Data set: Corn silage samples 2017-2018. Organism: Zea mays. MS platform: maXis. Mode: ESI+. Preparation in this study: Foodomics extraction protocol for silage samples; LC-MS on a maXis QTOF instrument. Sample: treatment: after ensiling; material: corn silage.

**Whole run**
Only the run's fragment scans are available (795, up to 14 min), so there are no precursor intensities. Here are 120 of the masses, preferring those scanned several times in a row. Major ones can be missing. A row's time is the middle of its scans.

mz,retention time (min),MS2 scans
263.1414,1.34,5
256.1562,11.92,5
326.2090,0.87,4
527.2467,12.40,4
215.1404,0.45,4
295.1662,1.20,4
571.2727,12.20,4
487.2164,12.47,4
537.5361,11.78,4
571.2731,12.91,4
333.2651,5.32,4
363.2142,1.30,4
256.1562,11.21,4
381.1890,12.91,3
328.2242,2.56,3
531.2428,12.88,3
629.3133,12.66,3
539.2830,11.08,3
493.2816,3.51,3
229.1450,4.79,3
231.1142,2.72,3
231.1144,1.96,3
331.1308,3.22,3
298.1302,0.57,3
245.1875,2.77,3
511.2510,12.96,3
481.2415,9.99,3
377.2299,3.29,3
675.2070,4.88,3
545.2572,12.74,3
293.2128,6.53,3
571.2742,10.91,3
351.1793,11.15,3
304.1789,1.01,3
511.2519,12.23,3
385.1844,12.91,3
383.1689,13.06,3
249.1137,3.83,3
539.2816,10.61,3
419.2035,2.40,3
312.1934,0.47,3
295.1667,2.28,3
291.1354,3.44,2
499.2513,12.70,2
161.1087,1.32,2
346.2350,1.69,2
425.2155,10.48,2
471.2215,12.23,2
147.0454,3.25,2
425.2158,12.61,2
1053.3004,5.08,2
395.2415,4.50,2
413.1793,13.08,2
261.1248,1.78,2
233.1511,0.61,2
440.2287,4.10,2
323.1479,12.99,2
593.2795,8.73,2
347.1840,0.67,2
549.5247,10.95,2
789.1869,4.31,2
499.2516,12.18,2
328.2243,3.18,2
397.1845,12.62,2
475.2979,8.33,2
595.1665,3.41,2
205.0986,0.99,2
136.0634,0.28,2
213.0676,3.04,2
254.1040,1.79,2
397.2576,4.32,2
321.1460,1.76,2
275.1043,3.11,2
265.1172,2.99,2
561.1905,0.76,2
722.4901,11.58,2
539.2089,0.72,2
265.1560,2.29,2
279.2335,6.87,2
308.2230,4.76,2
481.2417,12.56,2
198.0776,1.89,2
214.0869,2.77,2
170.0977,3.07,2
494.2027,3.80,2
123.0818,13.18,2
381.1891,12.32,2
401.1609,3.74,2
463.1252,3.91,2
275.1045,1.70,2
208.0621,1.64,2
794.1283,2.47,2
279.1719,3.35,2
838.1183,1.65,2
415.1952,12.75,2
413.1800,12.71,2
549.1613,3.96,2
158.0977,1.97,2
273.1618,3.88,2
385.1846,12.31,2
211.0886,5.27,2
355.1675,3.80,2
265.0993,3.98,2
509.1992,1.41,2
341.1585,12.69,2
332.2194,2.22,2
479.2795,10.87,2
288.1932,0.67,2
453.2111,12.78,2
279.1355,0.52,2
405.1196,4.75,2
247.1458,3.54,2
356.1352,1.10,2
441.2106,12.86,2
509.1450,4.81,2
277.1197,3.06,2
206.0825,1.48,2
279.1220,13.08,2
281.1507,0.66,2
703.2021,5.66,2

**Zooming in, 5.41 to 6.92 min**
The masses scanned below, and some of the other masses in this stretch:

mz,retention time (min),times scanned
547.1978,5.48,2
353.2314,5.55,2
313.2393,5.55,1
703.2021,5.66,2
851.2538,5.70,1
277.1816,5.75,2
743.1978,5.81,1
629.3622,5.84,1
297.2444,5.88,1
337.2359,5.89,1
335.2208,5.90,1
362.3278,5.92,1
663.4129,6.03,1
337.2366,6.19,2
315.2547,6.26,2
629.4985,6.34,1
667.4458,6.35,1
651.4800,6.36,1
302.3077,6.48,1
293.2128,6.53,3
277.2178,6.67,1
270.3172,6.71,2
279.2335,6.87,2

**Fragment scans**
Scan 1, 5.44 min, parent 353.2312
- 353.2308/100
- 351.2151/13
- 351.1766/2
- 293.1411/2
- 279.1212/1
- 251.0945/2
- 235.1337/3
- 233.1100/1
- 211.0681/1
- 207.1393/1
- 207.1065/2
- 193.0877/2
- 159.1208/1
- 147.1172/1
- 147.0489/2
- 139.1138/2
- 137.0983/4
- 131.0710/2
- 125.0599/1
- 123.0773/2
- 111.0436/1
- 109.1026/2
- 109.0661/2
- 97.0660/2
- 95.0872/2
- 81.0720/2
Small ions: 139.1138 C9H15O+, 137.0983 C9H13O+, 109.1026 C8H13+, 95.0872 C7H11+.

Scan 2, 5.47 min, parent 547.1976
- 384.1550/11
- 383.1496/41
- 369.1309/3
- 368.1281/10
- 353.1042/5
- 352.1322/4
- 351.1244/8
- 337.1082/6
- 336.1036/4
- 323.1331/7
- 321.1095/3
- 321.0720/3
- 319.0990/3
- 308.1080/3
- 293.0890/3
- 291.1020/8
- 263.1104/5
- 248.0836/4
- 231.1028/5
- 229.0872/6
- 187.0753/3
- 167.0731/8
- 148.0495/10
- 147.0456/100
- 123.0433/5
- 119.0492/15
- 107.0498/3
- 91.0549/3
Likely formula C31H30O9 ([M+H]+, ion C31H31O9+).
Annotated peaks:
  119.0492 = C8H7O+
  147.0456 = C9H7O2+
  167.0731 = C9H11O3+
  229.0872 = C14H13O3+
  231.1028 = C14H15O3+
  263.1104 = C18H15O2+
  291.1020 = C19H15O3+
  323.1331 = C20H19O4+
  337.1082 = C20H17O5+
  351.1244 = C21H19O5+
  353.1042 = C20H17O6+

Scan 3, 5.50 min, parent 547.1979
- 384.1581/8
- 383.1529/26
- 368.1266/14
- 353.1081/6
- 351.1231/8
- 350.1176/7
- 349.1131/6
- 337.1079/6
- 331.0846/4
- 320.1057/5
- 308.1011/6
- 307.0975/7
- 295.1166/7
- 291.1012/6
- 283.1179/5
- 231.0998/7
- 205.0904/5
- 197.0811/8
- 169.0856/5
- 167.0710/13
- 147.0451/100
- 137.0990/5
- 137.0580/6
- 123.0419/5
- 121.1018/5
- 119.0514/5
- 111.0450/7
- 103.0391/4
The ion is C31H31O9+. A better scan would help confirm this.
Annotated peaks:
  103.0391 = C4H7O3+
  111.0450 = C6H7O2+
  119.0514 = C8H7O+
  121.1018 = C9H13+
  147.0451 = C9H7O2+
  167.0710 = C9H11O3+
  197.0811 = C10H13O4+
  283.1179 = C14H19O6+
  295.1166 = C22H15O+
  307.0975 = C19H15O4+
  331.0846 = C17H15O7+
  337.1079 = C20H17O5+
  349.1131 = C21H17O5+
  351.1231 = C21H19O5+
  353.1081 = C20H17O6+
  383.1529 = C22H23O6+

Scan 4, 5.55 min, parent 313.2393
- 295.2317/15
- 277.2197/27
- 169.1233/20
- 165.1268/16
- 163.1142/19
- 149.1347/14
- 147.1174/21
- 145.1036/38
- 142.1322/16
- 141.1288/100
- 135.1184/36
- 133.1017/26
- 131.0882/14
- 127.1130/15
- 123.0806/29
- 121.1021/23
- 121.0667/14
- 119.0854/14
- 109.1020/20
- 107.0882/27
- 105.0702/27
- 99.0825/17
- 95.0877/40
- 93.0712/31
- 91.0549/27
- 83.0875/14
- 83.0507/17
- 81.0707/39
The ion is C18H33O4+.
Annotated peaks:
  81.0707 = C6H9+
  83.0507 = C5H7O+
  83.0875 = C6H11+
  91.0549 = C7H7+
  93.0712 = C7H9+
  95.0877 = C7H11+
  99.0825 = C6H11O+
  105.0702 = C8H9+
  109.1020 = C8H13+
  119.0854 = C9H11+
  121.0667 = C8H9O+
  121.1021 = C9H13+
  123.0806 = C8H11O+
  127.1130 = C8H15O+
  133.1017 = C10H13+
  135.1184 = C10H15+
  141.1288 = C9H17O+
  145.1036 = C11H13+
  147.1174 = C11H15+
  149.1347 = C11H17+
  163.1142 = C11H15O+
  169.1233 = C10H17O2+
  277.2197 = C18H29O2+ loss of 2 H2O
  295.2317 = C18H31O3+ loss of H2O

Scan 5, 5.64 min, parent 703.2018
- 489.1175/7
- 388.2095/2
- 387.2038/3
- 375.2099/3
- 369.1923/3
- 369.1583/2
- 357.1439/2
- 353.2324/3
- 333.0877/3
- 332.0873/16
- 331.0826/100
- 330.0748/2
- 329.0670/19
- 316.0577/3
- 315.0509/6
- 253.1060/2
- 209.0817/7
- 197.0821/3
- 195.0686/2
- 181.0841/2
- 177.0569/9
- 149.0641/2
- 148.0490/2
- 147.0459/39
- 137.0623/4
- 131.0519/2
Tentative composition C37H35O14+.
Annotated peaks:
  137.0623 = C8H9O2+
  147.0459 = C9H7O2+
  177.0569 = C10H9O3+
  209.0817 = C11H13O4+
  315.0509 = C16H11O7+
  329.0670 = C17H13O7+
  331.0826 = C17H15O7+

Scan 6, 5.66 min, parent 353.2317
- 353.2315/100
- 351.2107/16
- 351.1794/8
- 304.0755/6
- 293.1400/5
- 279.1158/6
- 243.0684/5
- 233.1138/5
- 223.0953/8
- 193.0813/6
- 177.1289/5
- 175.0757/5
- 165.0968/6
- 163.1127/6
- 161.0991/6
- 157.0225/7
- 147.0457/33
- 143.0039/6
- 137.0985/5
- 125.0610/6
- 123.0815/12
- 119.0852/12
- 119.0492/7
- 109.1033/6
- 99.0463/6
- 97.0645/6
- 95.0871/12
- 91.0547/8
Small ions: 137.0985 C9H13O+, 109.1033 C8H13+, 99.0463 C5H7O2+, 95.0871 C7H11+, 91.0547 C7H7+.

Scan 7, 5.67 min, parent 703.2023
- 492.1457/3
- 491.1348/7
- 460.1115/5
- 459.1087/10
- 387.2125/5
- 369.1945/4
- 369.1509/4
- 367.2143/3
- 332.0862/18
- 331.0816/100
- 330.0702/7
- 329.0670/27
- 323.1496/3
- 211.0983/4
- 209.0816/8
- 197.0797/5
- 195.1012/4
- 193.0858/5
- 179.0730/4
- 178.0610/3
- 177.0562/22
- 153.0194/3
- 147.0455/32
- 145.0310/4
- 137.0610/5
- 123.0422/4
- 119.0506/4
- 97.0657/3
Formula candidates: C32H35N2O16+, score 0.11.

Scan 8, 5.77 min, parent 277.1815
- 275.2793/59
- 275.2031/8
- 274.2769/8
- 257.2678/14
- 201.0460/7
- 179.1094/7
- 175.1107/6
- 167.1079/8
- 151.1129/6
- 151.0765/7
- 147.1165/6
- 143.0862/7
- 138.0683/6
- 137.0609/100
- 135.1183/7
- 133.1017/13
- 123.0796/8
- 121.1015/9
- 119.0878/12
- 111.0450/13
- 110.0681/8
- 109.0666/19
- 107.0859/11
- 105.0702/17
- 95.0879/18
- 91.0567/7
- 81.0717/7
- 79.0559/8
The ion is C17H25O3+.
Annotated peaks:
  79.0559 = C6H7+
  81.0717 = C6H9+
  105.0702 = C8H9+
  107.0859 = C8H11+
  109.0666 = C7H9O+
  111.0450 = C6H7O2+
  119.0878 = C9H11+
  121.1015 = C9H13+
  133.1017 = C10H13+
  135.1183 = C10H15+
  137.0609 = C8H9O2+
  143.0862 = C11H11+
  151.0765 = C9H11O2+
  151.1129 = C10H15O+
  167.1079 = C10H15O2+
  179.1094 = C11H15O2+ loss of C6H10O

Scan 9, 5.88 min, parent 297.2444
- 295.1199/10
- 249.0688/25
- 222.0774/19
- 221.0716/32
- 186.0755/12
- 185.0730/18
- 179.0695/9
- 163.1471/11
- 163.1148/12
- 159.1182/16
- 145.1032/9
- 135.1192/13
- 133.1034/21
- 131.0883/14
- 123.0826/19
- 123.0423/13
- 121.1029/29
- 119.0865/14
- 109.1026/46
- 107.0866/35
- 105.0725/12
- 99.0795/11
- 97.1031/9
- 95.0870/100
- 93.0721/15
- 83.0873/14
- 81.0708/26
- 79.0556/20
The ion is C18H33O3+.
Annotated peaks:
  79.0556 = C6H7+
  81.0708 = C6H9+
  83.0873 = C6H11+
  95.0870 = C7H11+
  97.1031 = C7H13+
  107.0866 = C8H11+
  109.1026 = C8H13+
  119.0865 = C9H11+
  121.1029 = C9H13+
  123.0826 = C8H11O+
  133.1034 = C10H13+
  135.1192 = C10H15+
  145.1032 = C11H13+
  159.1182 = C12H15+

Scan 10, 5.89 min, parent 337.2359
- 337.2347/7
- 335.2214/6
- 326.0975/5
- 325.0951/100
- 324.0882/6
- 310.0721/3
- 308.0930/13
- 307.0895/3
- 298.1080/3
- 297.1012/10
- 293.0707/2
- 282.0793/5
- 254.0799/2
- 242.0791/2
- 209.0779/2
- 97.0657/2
Tentative composition C18H34NaO4+. Another ion of the same compound would help confirm this. Much of the strong signal is not assigned to this ion.

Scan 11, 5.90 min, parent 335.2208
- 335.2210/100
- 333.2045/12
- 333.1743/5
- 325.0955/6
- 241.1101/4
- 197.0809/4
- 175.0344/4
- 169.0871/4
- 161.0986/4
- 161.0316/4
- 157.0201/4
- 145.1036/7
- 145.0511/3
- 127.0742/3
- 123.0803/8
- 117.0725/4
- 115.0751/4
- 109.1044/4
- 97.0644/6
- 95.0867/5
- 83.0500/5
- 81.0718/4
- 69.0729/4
Tentative composition C18H32NaO4+.
Annotated peaks:
  81.0718 = C6H9+
  83.0500 = C5H7O+
  95.0867 = C7H11+
  115.0751 = C6H11O2+
  127.0742 = C5H12NaO2+
  145.0511 = C6H9O4+
  145.1036 = C11H13+
  161.0986 = C11H13O+
  169.0871 = C9H13O3+
  197.0809 = C8H14NaO4+
  335.2210 = C18H32NaO4+ (precursor)

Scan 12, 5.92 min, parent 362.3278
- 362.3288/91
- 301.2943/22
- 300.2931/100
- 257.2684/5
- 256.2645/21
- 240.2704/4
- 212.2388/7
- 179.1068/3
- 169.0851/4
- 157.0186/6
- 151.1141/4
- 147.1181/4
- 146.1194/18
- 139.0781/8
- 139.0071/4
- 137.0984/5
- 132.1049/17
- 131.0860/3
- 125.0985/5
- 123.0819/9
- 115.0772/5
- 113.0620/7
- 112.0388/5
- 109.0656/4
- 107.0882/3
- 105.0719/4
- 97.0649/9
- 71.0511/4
Formula candidates: C20H44NO4+, score 0.59. Under C20H44NO4+: assigned product ions: 300.2931 C18H38NO2+, 256.2645 C16H34NO+, 240.2704 C16H34N+, 212.2388 C14H30N+, 137.0984 C9H13O+, 125.0985 C8H13O+, 123.0819 C8H11O+, 115.0772 C6H11O2+, 113.0620 C6H9O2+, 105.0719 C8H9+, 97.0649 C6H9O+.

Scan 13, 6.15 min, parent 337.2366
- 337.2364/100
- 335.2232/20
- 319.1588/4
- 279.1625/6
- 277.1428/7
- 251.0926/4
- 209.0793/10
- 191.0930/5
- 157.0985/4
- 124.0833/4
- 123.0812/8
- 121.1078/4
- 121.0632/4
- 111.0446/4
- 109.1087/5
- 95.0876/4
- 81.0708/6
Tentative composition C18H34NaO4+. Another ion of the same compound would help confirm this.

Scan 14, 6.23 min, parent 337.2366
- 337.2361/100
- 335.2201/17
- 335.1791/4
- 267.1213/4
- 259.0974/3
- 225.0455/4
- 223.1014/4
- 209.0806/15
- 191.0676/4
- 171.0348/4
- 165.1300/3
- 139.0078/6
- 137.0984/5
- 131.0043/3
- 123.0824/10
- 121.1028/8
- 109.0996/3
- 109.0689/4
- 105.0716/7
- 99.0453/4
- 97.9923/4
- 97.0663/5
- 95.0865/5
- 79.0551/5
Likely formula C18H34O4 ([M+Na]+, ion C18H34NaO4+). Another ion of the same compound would help confirm this.
Annotated peaks:
  79.0551 = C6H7+
  95.0865 = C7H11+
  97.0663 = C6H9O+
  99.0453 = C5H7O2+
  105.0716 = C8H9+
  121.1028 = C9H13+
  123.0824 = C8H11O+
  137.0984 = C9H13O+
  165.1300 = C11H17O+
  209.0806 = C9H14NaO4+
  337.2361 = C18H34NaO4+ (precursor)

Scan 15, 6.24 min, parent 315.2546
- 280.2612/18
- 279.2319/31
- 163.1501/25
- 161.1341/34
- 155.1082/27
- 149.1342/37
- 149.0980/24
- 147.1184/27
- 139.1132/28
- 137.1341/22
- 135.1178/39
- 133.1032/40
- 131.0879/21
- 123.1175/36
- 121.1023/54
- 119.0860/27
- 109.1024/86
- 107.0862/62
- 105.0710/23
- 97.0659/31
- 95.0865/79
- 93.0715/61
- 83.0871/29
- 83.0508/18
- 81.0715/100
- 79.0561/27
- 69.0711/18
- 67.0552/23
Comes out with scan 14, and together they fit one molecule, C18H34O4, as [M+Na]+ there and [M+H]+ here. The ion is then C18H35O4+.
Possible structures for C18H34O4 [M+H]+ (probability):
  18-hydroxy-(9,10)-epoxy-octadecanoate, O=C(O)CCCCCCCC1OC1CCCCCCCCO (11%)
  something else (89%)
Annotated peaks:
  67.0552 = C5H7+
  69.0711 = C5H9+
  79.0561 = C6H7+
  81.0715 = C6H9+
  83.0508 = C5H7O+
  83.0871 = C6H11+
  93.0715 = C7H9+
  95.0865 = C7H11+
  97.0659 = C6H9O+
  105.0710 = C8H9+
  107.0862 = C8H11+
  109.1024 = C8H13+
  119.0860 = C9H11+
  121.1023 = C9H13+
  123.1175 = C9H15+
  131.0879 = C10H11+
  133.1032 = C10H13+
  135.1178 = C10H15+
  137.1341 = C10H17+
  139.1132 = C9H15O+
  147.1184 = C11H15+
  149.0980 = C10H13O+
  149.1342 = C11H17+
  155.1082 = C9H15O2+
  161.1341 = C12H17+
  163.1501 = C12H19+

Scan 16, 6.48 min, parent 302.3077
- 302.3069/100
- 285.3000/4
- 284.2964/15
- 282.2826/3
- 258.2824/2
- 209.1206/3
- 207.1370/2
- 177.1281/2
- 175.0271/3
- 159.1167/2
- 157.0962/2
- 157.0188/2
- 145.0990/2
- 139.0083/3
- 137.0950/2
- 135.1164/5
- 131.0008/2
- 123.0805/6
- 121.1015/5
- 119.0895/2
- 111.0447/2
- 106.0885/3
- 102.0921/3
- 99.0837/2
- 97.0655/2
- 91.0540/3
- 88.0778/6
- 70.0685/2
The ion is C18H40NO2+.

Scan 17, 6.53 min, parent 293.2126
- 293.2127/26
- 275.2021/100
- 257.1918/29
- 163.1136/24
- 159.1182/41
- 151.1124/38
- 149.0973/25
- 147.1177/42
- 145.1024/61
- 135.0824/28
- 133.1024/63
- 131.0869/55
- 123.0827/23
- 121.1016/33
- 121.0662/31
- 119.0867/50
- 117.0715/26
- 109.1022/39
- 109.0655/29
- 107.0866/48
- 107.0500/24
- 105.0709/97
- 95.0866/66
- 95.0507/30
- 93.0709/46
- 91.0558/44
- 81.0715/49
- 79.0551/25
Likely formula C18H28O3 ([M+H]+, ion C18H29O3+).
Possible structures for C18H28O3 [M+H]+ (probability):
  10-OPDA, CCC=CCC1C=CC(=O)C1CCCCCCCC(=O)O (11%)
  8-[3-oxo-2-[(E)-pent-2-enyl]cyclopenten-1-yl]octanoic acid, CCC=CCC1=C(CCCCCCCC(=O)O)CCC1=O (11%)
  something else (78%)
Annotated peaks:
  79.0551 = C6H7+
  81.0715 = C6H9+
  91.0558 = C7H7+
  93.0709 = C7H9+
  95.0507 = C6H7O+
  95.0866 = C7H11+
  105.0709 = C8H9+
  107.0500 = C7H7O+
  107.0866 = C8H11+
  109.0655 = C7H9O+
  109.1022 = C8H13+
  117.0715 = C9H9+
  119.0867 = C9H11+
  121.0662 = C8H9O+
  121.1016 = C9H13+
  123.0827 = C8H11O+
  131.0869 = C10H11+
  133.1024 = C10H13+
  135.0824 = C9H11O+
  145.1024 = C11H13+
  147.1177 = C11H15+
  149.0973 = C10H13O+
  151.1124 = C10H15O+
  159.1182 = C12H15+
  163.1136 = C11H15O+
  257.1918 = C18H25O+ loss of 2 H2O
  275.2021 = C18H27O2+ loss of H2O
  293.2127 = C18H29O3+ (precursor)

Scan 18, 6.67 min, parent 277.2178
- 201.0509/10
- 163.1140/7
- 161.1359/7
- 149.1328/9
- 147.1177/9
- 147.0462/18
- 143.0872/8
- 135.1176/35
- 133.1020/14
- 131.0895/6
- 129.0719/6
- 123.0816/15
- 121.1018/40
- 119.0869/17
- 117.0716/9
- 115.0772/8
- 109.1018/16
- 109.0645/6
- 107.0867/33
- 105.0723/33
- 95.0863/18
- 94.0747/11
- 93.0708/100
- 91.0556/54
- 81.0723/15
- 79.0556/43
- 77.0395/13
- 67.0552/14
The ion is C18H29O2+.
Annotated peaks:
  67.0552 = C5H7+
  77.0395 = C6H5+
  79.0556 = C6H7+
  91.0556 = C7H7+
  93.0708 = C7H9+
  95.0863 = C7H11+
  107.0867 = C8H11+
  109.0645 = C7H9O+
  109.1018 = C8H13+
  115.0772 = C6H11O2+
  117.0716 = C9H9+
  119.0869 = C9H11+
  121.1018 = C9H13+
  123.0816 = C8H11O+
  129.0719 = C10H9+
  133.1020 = C10H13+
  135.1176 = C10H15+
  143.0872 = C11H11+
  147.1177 = C11H15+
  149.1328 = C11H17+
  163.1140 = C11H15O+

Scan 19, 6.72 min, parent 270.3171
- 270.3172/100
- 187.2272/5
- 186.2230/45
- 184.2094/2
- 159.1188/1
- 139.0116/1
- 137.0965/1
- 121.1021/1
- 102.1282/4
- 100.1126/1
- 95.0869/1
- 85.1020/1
The ion is C18H40N+. A better scan would help confirm this.
Annotated peaks:
  102.1282 = C6H16N+
  186.2230 = C12H28N+ loss of C6H12
  270.3172 = C18H40N+ (precursor)

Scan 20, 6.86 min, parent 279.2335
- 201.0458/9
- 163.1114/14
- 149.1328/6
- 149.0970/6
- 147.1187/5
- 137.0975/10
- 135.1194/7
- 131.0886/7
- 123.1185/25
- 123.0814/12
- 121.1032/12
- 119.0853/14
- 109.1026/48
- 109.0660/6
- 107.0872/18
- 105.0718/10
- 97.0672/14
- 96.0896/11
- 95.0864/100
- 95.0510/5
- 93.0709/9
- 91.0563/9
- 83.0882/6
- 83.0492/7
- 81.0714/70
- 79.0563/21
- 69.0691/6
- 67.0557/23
The ion is C18H31O2+. Class: Fatty Acyls.
Annotated peaks:
  67.0557 = C5H7+
  79.0563 = C6H7+
  81.0714 = C6H9+
  83.0492 = C5H7O+
  91.0563 = C7H7+
  93.0709 = C7H9+
  95.0510 = C6H7O+
  95.0864 = C7H11+
  105.0718 = C8H9+
  107.0872 = C8H11+
  109.0660 = C7H9O+
  109.1026 = C8H13+
  119.0853 = C9H11+
  121.1032 = C9H13+
  123.0814 = C8H11O+
  123.1185 = C9H15+
  135.1194 = C10H15+
  137.0975 = C9H13O+
  147.1187 = C11H15+
  149.0970 = C10H13O+
  149.1328 = C11H17+

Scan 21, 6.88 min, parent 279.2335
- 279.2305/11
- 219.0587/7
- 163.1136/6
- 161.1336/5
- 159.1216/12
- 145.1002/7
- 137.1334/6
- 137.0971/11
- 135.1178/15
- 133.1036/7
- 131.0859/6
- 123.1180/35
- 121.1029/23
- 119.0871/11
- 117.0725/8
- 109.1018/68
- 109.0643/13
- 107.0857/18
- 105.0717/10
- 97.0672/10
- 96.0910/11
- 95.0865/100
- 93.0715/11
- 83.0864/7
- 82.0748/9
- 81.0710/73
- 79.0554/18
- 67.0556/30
Likely the lipid FA 18:3 (C18H30O2, [M+H]+).
Annotated peaks:
  67.0556 = C5H7+
  79.0554 = C6H7+
  81.0710 = C6H9+
  83.0864 = C6H11+
  93.0715 = C7H9+
  95.0865 = C7H11+
  105.0717 = C8H9+
  107.0857 = C8H11+
  109.1018 = C8H13+
  119.0871 = C9H11+
  121.1029 = C9H13+
  123.1180 = C9H15+
  131.0859 = C10H11+
  133.1036 = C10H13+
  135.1178 = C10H15+
  137.0971 = C9H13O+
  137.1334 = C10H17+
  161.1336 = C12H17+
  163.1136 = C11H15O+

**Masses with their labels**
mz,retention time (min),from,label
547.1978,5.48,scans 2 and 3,probably C31H30O9 [M+H]+
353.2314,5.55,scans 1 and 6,unassigned
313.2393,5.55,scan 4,C18H33O4+
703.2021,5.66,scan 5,tentatively C37H35O14+
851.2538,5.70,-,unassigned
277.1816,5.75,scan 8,C17H25O3+
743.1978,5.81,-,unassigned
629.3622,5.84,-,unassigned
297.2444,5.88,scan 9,C18H33O3+
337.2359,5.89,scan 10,tentatively C18H34NaO4+ (the spectrum may be mixed)
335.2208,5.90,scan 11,tentatively C18H32NaO4+
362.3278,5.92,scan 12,unassigned
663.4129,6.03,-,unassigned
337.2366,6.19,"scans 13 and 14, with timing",probably [M+Na]+ of the molecule that gives 315.2547 (C18H34O4)
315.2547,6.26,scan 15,probably C18H34O4 [M+H]+
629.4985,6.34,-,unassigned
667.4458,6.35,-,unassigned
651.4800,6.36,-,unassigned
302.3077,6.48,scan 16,probably C18H40NO2+
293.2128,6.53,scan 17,probably C18H28O3 [M+H]+
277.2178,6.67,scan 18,C18H29O2+
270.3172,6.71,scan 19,probably C18H40N+
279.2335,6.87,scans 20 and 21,"likely FA 18:3, C18H30O2 [M+H]+"

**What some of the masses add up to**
- At 6.26 min, 2 masses probably come from one molecule, C18H34O4: 315.2547 [M+H]+ and 337.2366 [M+Na]+.